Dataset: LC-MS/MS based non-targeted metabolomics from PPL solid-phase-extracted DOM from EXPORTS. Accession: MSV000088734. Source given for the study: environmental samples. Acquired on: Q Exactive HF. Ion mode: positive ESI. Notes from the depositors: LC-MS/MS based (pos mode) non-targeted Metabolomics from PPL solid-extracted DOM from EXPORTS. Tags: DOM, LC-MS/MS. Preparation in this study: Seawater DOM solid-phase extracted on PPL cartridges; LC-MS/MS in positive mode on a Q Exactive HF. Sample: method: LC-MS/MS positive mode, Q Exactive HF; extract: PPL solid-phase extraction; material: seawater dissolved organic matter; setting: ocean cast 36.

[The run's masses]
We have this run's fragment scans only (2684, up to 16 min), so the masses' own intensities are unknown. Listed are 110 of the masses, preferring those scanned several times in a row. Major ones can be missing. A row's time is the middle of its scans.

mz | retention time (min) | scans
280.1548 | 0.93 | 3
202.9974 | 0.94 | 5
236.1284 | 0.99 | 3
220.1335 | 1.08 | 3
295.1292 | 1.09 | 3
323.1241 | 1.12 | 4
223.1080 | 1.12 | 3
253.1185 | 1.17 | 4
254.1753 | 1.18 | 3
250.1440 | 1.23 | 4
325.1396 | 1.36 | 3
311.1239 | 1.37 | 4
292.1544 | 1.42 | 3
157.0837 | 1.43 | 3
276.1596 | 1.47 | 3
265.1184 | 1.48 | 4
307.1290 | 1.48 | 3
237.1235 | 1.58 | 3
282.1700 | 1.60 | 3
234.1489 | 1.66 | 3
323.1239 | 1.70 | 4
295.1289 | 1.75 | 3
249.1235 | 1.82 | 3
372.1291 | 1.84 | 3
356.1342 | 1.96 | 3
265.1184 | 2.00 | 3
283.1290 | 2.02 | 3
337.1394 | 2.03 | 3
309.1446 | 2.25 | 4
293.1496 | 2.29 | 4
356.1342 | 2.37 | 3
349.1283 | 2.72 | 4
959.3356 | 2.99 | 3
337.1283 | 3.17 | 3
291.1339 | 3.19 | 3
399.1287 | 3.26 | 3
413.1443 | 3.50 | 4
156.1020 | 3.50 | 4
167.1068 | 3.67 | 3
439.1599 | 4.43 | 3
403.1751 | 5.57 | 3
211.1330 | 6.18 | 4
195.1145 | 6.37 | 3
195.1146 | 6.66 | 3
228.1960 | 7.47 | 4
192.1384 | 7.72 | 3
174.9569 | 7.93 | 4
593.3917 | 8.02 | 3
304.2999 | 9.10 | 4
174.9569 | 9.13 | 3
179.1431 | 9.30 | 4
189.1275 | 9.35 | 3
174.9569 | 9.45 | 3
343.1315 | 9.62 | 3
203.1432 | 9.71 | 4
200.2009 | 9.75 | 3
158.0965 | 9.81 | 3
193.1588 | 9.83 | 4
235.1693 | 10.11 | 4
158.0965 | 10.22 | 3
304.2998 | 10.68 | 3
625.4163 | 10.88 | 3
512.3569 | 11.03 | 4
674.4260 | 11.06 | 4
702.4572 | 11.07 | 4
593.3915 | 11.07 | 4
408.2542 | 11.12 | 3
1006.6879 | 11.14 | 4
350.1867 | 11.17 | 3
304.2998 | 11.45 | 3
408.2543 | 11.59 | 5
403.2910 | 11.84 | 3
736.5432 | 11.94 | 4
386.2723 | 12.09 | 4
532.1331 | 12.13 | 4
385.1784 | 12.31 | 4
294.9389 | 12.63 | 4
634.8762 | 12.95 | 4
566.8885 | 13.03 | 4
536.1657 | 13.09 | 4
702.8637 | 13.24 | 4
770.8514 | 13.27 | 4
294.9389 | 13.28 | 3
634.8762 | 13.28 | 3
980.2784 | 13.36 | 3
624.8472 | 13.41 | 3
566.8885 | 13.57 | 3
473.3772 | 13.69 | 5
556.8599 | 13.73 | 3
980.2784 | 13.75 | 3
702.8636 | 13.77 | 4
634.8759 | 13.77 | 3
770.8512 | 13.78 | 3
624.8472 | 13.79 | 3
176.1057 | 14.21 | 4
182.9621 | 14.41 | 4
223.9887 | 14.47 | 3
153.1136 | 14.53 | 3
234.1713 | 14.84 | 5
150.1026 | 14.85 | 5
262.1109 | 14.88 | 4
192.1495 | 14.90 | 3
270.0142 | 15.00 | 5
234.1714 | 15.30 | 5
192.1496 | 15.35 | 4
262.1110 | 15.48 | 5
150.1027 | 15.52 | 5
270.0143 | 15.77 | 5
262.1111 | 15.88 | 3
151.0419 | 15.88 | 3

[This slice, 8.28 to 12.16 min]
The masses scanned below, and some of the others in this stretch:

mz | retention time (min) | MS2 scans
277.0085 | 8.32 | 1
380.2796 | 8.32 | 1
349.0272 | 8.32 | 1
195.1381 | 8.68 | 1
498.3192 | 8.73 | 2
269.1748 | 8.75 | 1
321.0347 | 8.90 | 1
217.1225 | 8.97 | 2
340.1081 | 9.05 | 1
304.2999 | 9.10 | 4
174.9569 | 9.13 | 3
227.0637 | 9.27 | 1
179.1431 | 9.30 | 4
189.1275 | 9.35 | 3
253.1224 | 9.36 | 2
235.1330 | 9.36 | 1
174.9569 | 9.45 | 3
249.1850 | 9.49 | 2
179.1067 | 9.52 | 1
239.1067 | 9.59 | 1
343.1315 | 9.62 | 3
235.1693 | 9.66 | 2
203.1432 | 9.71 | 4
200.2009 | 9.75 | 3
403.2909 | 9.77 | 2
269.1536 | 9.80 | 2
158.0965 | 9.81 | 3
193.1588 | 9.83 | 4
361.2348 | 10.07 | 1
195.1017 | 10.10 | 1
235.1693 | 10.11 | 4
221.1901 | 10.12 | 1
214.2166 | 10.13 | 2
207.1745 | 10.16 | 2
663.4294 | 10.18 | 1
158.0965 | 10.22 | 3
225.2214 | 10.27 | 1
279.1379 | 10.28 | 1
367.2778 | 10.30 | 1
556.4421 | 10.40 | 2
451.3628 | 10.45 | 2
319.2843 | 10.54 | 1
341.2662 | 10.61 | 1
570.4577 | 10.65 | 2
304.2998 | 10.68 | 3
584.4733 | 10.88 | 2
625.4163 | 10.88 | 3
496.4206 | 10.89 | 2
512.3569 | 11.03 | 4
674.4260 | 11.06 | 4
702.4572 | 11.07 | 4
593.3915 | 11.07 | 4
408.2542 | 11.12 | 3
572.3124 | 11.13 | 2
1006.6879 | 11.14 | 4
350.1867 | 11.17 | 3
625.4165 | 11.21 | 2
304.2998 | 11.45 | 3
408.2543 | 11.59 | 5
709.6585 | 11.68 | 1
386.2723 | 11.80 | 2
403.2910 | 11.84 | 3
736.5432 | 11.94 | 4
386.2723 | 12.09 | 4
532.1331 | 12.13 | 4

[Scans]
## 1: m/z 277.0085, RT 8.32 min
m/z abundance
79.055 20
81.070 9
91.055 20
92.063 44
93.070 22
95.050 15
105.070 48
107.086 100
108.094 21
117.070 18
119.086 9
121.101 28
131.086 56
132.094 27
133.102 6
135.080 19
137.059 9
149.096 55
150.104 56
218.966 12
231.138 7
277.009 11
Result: No formula scored well. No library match.

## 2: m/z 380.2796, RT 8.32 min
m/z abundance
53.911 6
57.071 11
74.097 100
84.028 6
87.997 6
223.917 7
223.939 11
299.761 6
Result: Likely formula C22H37NO4 ([M+H]+, ion C22H38NO4+). Estimated probability 0.74.
Assigned peaks:
74.097 C4H12N+
57.071 C4H9+

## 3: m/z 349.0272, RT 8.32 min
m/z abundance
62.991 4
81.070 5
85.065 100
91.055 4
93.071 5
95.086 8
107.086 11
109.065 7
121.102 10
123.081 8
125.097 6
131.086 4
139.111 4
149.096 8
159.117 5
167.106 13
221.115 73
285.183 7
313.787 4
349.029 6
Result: Small ions: 125.097 C8H13O+, 123.081 C8H11O+, 121.102 C9H13+, 109.065 C7H9O+, 107.086 C8H11+, 95.086 C7H11+, 85.065 C5H9O+. No formula scored well. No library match.

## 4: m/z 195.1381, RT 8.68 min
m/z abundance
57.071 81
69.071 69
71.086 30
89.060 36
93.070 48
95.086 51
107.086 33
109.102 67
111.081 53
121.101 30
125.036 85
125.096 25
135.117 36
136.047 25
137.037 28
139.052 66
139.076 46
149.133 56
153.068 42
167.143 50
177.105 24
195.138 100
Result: Likely formula C12H18O2 ([M+H]+, ion C12H19O2+). Estimated probability 0.85.
Assigned peaks:
195.138 precursor
167.143 C11H19O+
149.133 C11H17+
139.076 C8H11O2+
135.117 C10H15+
125.096 C8H13O+
121.101 C9H13+
111.081 C7H11O+
109.102 C8H13+
107.086 C8H11+
95.086 C7H11+
93.070 C7H9+
71.086 C5H11+
69.071 C5H9+
57.071 C4H9+
Candidates for C12H18O2 [M+H]+, with the chance of each:
0.15 (4-prop-1-en-2-ylcyclohexen-1-yl)methyl acetate, C=C(C)C1CC=C(COC(C)=O)CC1
0.85 something else

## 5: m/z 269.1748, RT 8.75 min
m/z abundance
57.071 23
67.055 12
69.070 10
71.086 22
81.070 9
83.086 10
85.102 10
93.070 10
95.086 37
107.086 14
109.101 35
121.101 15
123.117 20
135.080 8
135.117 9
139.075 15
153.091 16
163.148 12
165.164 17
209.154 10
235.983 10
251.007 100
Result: Ion formula C15H25O4+; adduct and structure open. Estimated probability 0.99.
Assigned peaks:
209.154 C13H21O2+
165.164 C12H21+
163.148 C12H19+
153.091 C9H13O2+
139.075 C8H11O2+
135.117 C10H15+
135.080 C9H11O+
123.117 C9H15+
121.101 C9H13+
109.101 C8H13+
107.086 C8H11+
95.086 C7H11+
93.070 C7H9+
85.102 C6H13+
83.086 C6H11+
81.070 C6H9+
71.086 C5H11+
69.070 C5H9+
67.055 C5H7+
57.071 C4H9+

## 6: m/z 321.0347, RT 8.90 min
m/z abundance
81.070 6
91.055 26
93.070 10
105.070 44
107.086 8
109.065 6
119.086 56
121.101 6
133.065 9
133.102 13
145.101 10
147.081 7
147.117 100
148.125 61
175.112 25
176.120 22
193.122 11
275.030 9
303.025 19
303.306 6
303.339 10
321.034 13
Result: Precursor loses H2O to 303.025. Small ions: 119.086 C9H11+, 109.065 C7H9O+, 107.086 C8H11+, 105.070 C8H9+, 93.070 C7H9+, 91.055 C7H7+, 81.070 C6H9+. Commonly read as 91.055 (benzyl or tropylium), though other structures fit. No formula scored well. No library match.

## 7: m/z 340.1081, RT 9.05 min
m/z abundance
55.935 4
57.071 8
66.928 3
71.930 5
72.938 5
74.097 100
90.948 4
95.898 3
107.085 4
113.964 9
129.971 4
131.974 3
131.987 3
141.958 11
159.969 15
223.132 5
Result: Small ions: 74.097 C4H12N+, 57.071 C4H9+. No formula scored well. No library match.

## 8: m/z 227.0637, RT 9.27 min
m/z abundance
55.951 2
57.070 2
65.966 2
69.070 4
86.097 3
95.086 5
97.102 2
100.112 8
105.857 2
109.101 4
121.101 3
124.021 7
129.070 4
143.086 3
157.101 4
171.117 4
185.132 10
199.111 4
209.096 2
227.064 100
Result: No formula scored well. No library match.

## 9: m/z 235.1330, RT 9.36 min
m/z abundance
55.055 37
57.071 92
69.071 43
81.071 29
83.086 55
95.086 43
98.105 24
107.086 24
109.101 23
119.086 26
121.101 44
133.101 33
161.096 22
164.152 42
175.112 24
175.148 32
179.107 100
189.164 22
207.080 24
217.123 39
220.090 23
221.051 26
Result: Likely formula C14H18O3 ([M+H]+, ion C14H19O3+). Estimated probability 0.84.
Assigned peaks:
217.123 C14H17O2+
179.107 C11H15O2+
175.112 C12H15O+
161.096 C11H13O+
133.101 C10H13+
121.101 C9H13+
119.086 C9H11+
109.101 C8H13+
107.086 C8H11+
95.086 C7H11+
83.086 C6H11+
81.071 C6H9+
69.071 C5H9+
57.071 C4H9+
55.055 C4H7+

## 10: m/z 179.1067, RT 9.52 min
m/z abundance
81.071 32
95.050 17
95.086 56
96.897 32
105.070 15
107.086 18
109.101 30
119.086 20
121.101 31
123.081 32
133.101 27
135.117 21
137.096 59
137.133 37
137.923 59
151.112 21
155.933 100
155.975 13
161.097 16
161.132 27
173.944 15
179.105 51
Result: Likely formula C11H14O2 ([M+H]+, ion C11H15O2+). Estimated probability 0.73.
Assigned peaks:
179.105 precursor
161.097 C11H13O+
151.112 C10H15O+
137.096 C9H13O+
135.117 C10H15+
133.101 C10H13+
123.081 C8H11O+
121.101 C9H13+
119.086 C9H11+
109.101 C8H13+
107.086 C8H11+
105.070 C8H9+
95.086 C7H11+
95.050 C6H7O+
81.071 C6H9+

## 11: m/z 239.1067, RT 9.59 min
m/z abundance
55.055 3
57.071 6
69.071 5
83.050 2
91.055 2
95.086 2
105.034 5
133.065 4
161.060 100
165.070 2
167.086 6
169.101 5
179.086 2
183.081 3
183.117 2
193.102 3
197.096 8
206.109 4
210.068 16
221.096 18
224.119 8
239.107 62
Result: Likely formula C16H14O2 ([M+H]+, ion C16H15O2+). Estimated probability 0.81.
Assigned peaks:
239.107 precursor
221.096 C16H13O+
210.068 C14H10O2+•
197.096 C14H13O+
169.101 C13H13+
167.086 C13H11+
161.060 C10H9O2+
105.034 C7H5O+
69.071 C5H9+
57.071 C4H9+

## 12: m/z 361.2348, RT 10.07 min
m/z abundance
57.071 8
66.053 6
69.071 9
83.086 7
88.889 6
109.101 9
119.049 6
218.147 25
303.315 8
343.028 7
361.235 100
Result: Ion formula C20H34NaO4+; adduct and structure open. This ion alone may not settle the call.

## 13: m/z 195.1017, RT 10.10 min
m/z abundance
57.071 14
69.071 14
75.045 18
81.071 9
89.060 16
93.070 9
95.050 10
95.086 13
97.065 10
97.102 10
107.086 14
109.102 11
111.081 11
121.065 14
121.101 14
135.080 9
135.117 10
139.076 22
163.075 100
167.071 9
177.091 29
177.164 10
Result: Likely formula C11H14O3 ([M+H]+, ion C11H15O3+). Estimated probability 0.85.
Assigned peaks:
177.091 C11H13O2+
167.071 C9H11O3+
163.075 C10H11O2+
139.076 C8H11O2+
135.080 C9H11O+
121.101 C9H13+
121.065 C8H9O+
111.081 C7H11O+
109.102 C8H13+
107.086 C8H11+
97.102 C7H13+
97.065 C6H9O+
95.086 C7H11+
95.050 C6H7O+
93.070 C7H9+
81.071 C6H9+
75.045 C3H7O2+
69.071 C5H9+
57.071 C4H9+

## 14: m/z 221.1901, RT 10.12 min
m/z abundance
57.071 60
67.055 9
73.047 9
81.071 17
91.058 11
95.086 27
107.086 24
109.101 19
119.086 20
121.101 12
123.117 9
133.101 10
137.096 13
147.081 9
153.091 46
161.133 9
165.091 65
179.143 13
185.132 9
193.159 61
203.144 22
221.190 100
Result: Likely formula C15H24O ([M+H]+, ion C15H25O+). Estimated probability 0.75.
Assigned peaks:
221.190 precursor
193.159 C13H21O+
179.143 C12H19O+
161.133 C12H17+
137.096 C9H13O+
133.101 C10H13+
123.117 C9H15+
121.101 C9H13+
119.086 C9H11+
109.101 C8H13+
107.086 C8H11+
95.086 C7H11+
81.071 C6H9+
67.055 C5H7+
57.071 C4H9+

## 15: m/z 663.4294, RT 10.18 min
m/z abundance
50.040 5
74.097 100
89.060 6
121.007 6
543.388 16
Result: Small ions: 89.060 C4H9O2+, 74.097 C4H12N+. No formula scored well. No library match.

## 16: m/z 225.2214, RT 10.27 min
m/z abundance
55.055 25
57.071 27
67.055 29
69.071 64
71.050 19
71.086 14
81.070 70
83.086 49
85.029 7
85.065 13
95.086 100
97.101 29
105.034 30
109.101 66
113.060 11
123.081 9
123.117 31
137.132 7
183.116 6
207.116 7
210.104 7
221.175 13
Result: Ion formula C15H29O+; adduct and structure open. Estimated probability 1.00.
Assigned peaks:
137.132 C10H17+
123.117 C9H15+
109.101 C8H13+
97.101 C7H13+
95.086 C7H11+
85.065 C5H9O+
83.086 C6H11+
81.070 C6H9+
71.086 C5H11+
71.050 C4H7O+
69.071 C5H9+
67.055 C5H7+
57.071 C4H9+
55.055 C4H7+

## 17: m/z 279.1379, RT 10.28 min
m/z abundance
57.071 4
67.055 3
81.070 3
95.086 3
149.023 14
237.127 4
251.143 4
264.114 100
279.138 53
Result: Ion formula C19H19O2+; adduct and structure open. Estimated probability 1.00.
Assigned peaks:
279.138 precursor
264.114 C18H16O2+•
251.143 C18H19O+
237.127 C17H17O+

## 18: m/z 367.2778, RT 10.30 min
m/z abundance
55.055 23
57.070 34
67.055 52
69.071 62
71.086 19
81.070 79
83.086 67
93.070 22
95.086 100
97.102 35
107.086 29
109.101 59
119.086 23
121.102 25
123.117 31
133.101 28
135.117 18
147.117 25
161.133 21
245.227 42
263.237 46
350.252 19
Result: Formula C21H38N2OS ([M+H]+), rings plus double bonds: 4. No structure assigned.
Assigned peaks:
350.252 C21H36NOS+
245.227 C18H29+
161.133 C12H17+
147.117 C11H15+
135.117 C10H15+
133.101 C10H13+
123.117 C9H15+
121.102 C9H13+
119.086 C9H11+
109.101 C8H13+
107.086 C8H11+
97.102 C7H13+
95.086 C7H11+
93.070 C7H9+
83.086 C6H11+
81.070 C6H9+
71.086 C5H11+
69.071 C5H9+
67.055 C5H7+
57.070 C4H9+
55.055 C4H7+

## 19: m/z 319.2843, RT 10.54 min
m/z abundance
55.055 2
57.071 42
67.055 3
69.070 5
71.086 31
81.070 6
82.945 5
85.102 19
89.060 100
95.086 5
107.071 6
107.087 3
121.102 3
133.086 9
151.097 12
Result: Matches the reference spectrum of Triethylene Glycol Monododecyl Ether. Formula C18H38O4, ion [M+H]+, structure CCCCCCCCCCCCOCCOCCOCCO. Chain, branch and double-bond positions are not determined.
Assigned peaks:
151.097 C6H15O4+
107.071 C4H11O3+
85.102 C6H13+
71.086 C5H11+
57.071 C4H9+

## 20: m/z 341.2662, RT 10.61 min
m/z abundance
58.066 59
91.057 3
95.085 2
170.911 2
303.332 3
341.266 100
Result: Elutes with scan 19, and the two masses fit one molecule, C18H38O4, as [M+H]+ there and [M+Na]+ here. So this ion is probably C18H38NaO4+.

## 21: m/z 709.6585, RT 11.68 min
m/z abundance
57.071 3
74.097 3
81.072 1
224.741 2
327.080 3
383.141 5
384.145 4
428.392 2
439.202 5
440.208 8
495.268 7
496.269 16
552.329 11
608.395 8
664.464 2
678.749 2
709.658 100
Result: Small ions: 74.097 C4H12N+, 57.071 C4H9+. No formula scored well. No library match.

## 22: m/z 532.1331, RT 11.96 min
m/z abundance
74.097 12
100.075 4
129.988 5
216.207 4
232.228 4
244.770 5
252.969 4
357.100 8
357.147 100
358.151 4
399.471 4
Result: Small ions: 74.097 C4H12N+. No formula scored well. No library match.

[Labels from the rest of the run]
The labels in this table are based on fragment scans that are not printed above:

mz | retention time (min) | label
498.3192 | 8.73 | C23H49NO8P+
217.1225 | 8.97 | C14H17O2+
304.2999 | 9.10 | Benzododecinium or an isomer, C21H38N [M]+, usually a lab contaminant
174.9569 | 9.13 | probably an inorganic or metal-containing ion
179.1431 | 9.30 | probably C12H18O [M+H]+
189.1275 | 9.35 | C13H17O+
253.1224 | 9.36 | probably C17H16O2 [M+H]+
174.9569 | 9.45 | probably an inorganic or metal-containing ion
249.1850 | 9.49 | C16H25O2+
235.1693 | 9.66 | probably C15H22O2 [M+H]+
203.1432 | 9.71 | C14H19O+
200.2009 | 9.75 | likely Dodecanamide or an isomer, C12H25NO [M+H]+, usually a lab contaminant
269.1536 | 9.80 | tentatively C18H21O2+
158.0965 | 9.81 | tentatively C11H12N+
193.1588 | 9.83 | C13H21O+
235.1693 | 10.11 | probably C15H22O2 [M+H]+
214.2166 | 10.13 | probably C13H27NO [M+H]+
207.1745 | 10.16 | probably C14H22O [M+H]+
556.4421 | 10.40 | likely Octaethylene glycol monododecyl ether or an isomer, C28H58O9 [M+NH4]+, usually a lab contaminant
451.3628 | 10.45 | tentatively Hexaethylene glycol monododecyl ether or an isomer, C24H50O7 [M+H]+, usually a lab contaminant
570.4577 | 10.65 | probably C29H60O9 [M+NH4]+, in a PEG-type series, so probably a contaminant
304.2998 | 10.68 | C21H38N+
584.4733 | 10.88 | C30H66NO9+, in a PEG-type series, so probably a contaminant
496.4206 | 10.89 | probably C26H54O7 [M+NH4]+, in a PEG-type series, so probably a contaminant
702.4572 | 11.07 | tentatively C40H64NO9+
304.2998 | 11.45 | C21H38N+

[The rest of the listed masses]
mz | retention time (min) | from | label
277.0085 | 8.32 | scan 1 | unlabelled
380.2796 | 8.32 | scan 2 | probably C22H37NO4 [M+H]+
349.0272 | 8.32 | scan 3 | unlabelled
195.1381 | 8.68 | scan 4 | probably C12H18O2 [M+H]+
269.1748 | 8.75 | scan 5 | C15H25O4+
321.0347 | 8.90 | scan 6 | unlabelled
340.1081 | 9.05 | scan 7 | unlabelled
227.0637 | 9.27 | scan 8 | unlabelled
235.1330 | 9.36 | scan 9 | probably C14H18O3 [M+H]+
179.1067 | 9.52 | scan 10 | probably C11H14O2 [M+H]+
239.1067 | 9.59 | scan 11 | probably C16H14O2 [M+H]+
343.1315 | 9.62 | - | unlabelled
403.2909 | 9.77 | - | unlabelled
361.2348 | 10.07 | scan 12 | probably C20H34NaO4+
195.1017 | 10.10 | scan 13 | probably C11H14O3 [M+H]+
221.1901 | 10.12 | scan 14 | probably C15H24O [M+H]+
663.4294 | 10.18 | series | likely an ethoxylated polymer, one of a series 44.026 Da apart in neutral mass
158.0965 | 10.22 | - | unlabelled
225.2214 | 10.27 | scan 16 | C15H29O+
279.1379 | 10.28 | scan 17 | C19H19O2+
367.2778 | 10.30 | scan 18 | probably C21H38N2OS [M+H]+
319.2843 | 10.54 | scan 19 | putatively Triethylene Glycol Monododecyl Ether or an isomer, C18H38O4 [M+H]+, usually a lab contaminant
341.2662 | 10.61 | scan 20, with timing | probably [M+Na]+ of the molecule that gives 319.2843 (putatively Triethylene Glycol Monododecyl Ether or an isomer), usually a lab contaminant
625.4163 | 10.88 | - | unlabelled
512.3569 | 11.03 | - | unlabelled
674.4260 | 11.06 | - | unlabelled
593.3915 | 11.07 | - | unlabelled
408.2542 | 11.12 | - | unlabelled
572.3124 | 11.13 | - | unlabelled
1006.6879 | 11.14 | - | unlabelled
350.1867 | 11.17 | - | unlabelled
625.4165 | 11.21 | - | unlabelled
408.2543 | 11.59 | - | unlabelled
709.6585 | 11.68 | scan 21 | unlabelled
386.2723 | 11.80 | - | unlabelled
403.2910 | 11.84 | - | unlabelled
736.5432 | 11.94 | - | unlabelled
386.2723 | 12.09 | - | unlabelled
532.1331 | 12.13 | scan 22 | unlabelled

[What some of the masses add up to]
- At 10.54 min, 2 masses probably come from one molecule, putatively Triethylene Glycol Monododecyl Ether or an isomer (C18H38O4), usually a lab contaminant: 319.2843 [M+H]+ and 341.2662 [M+Na]+.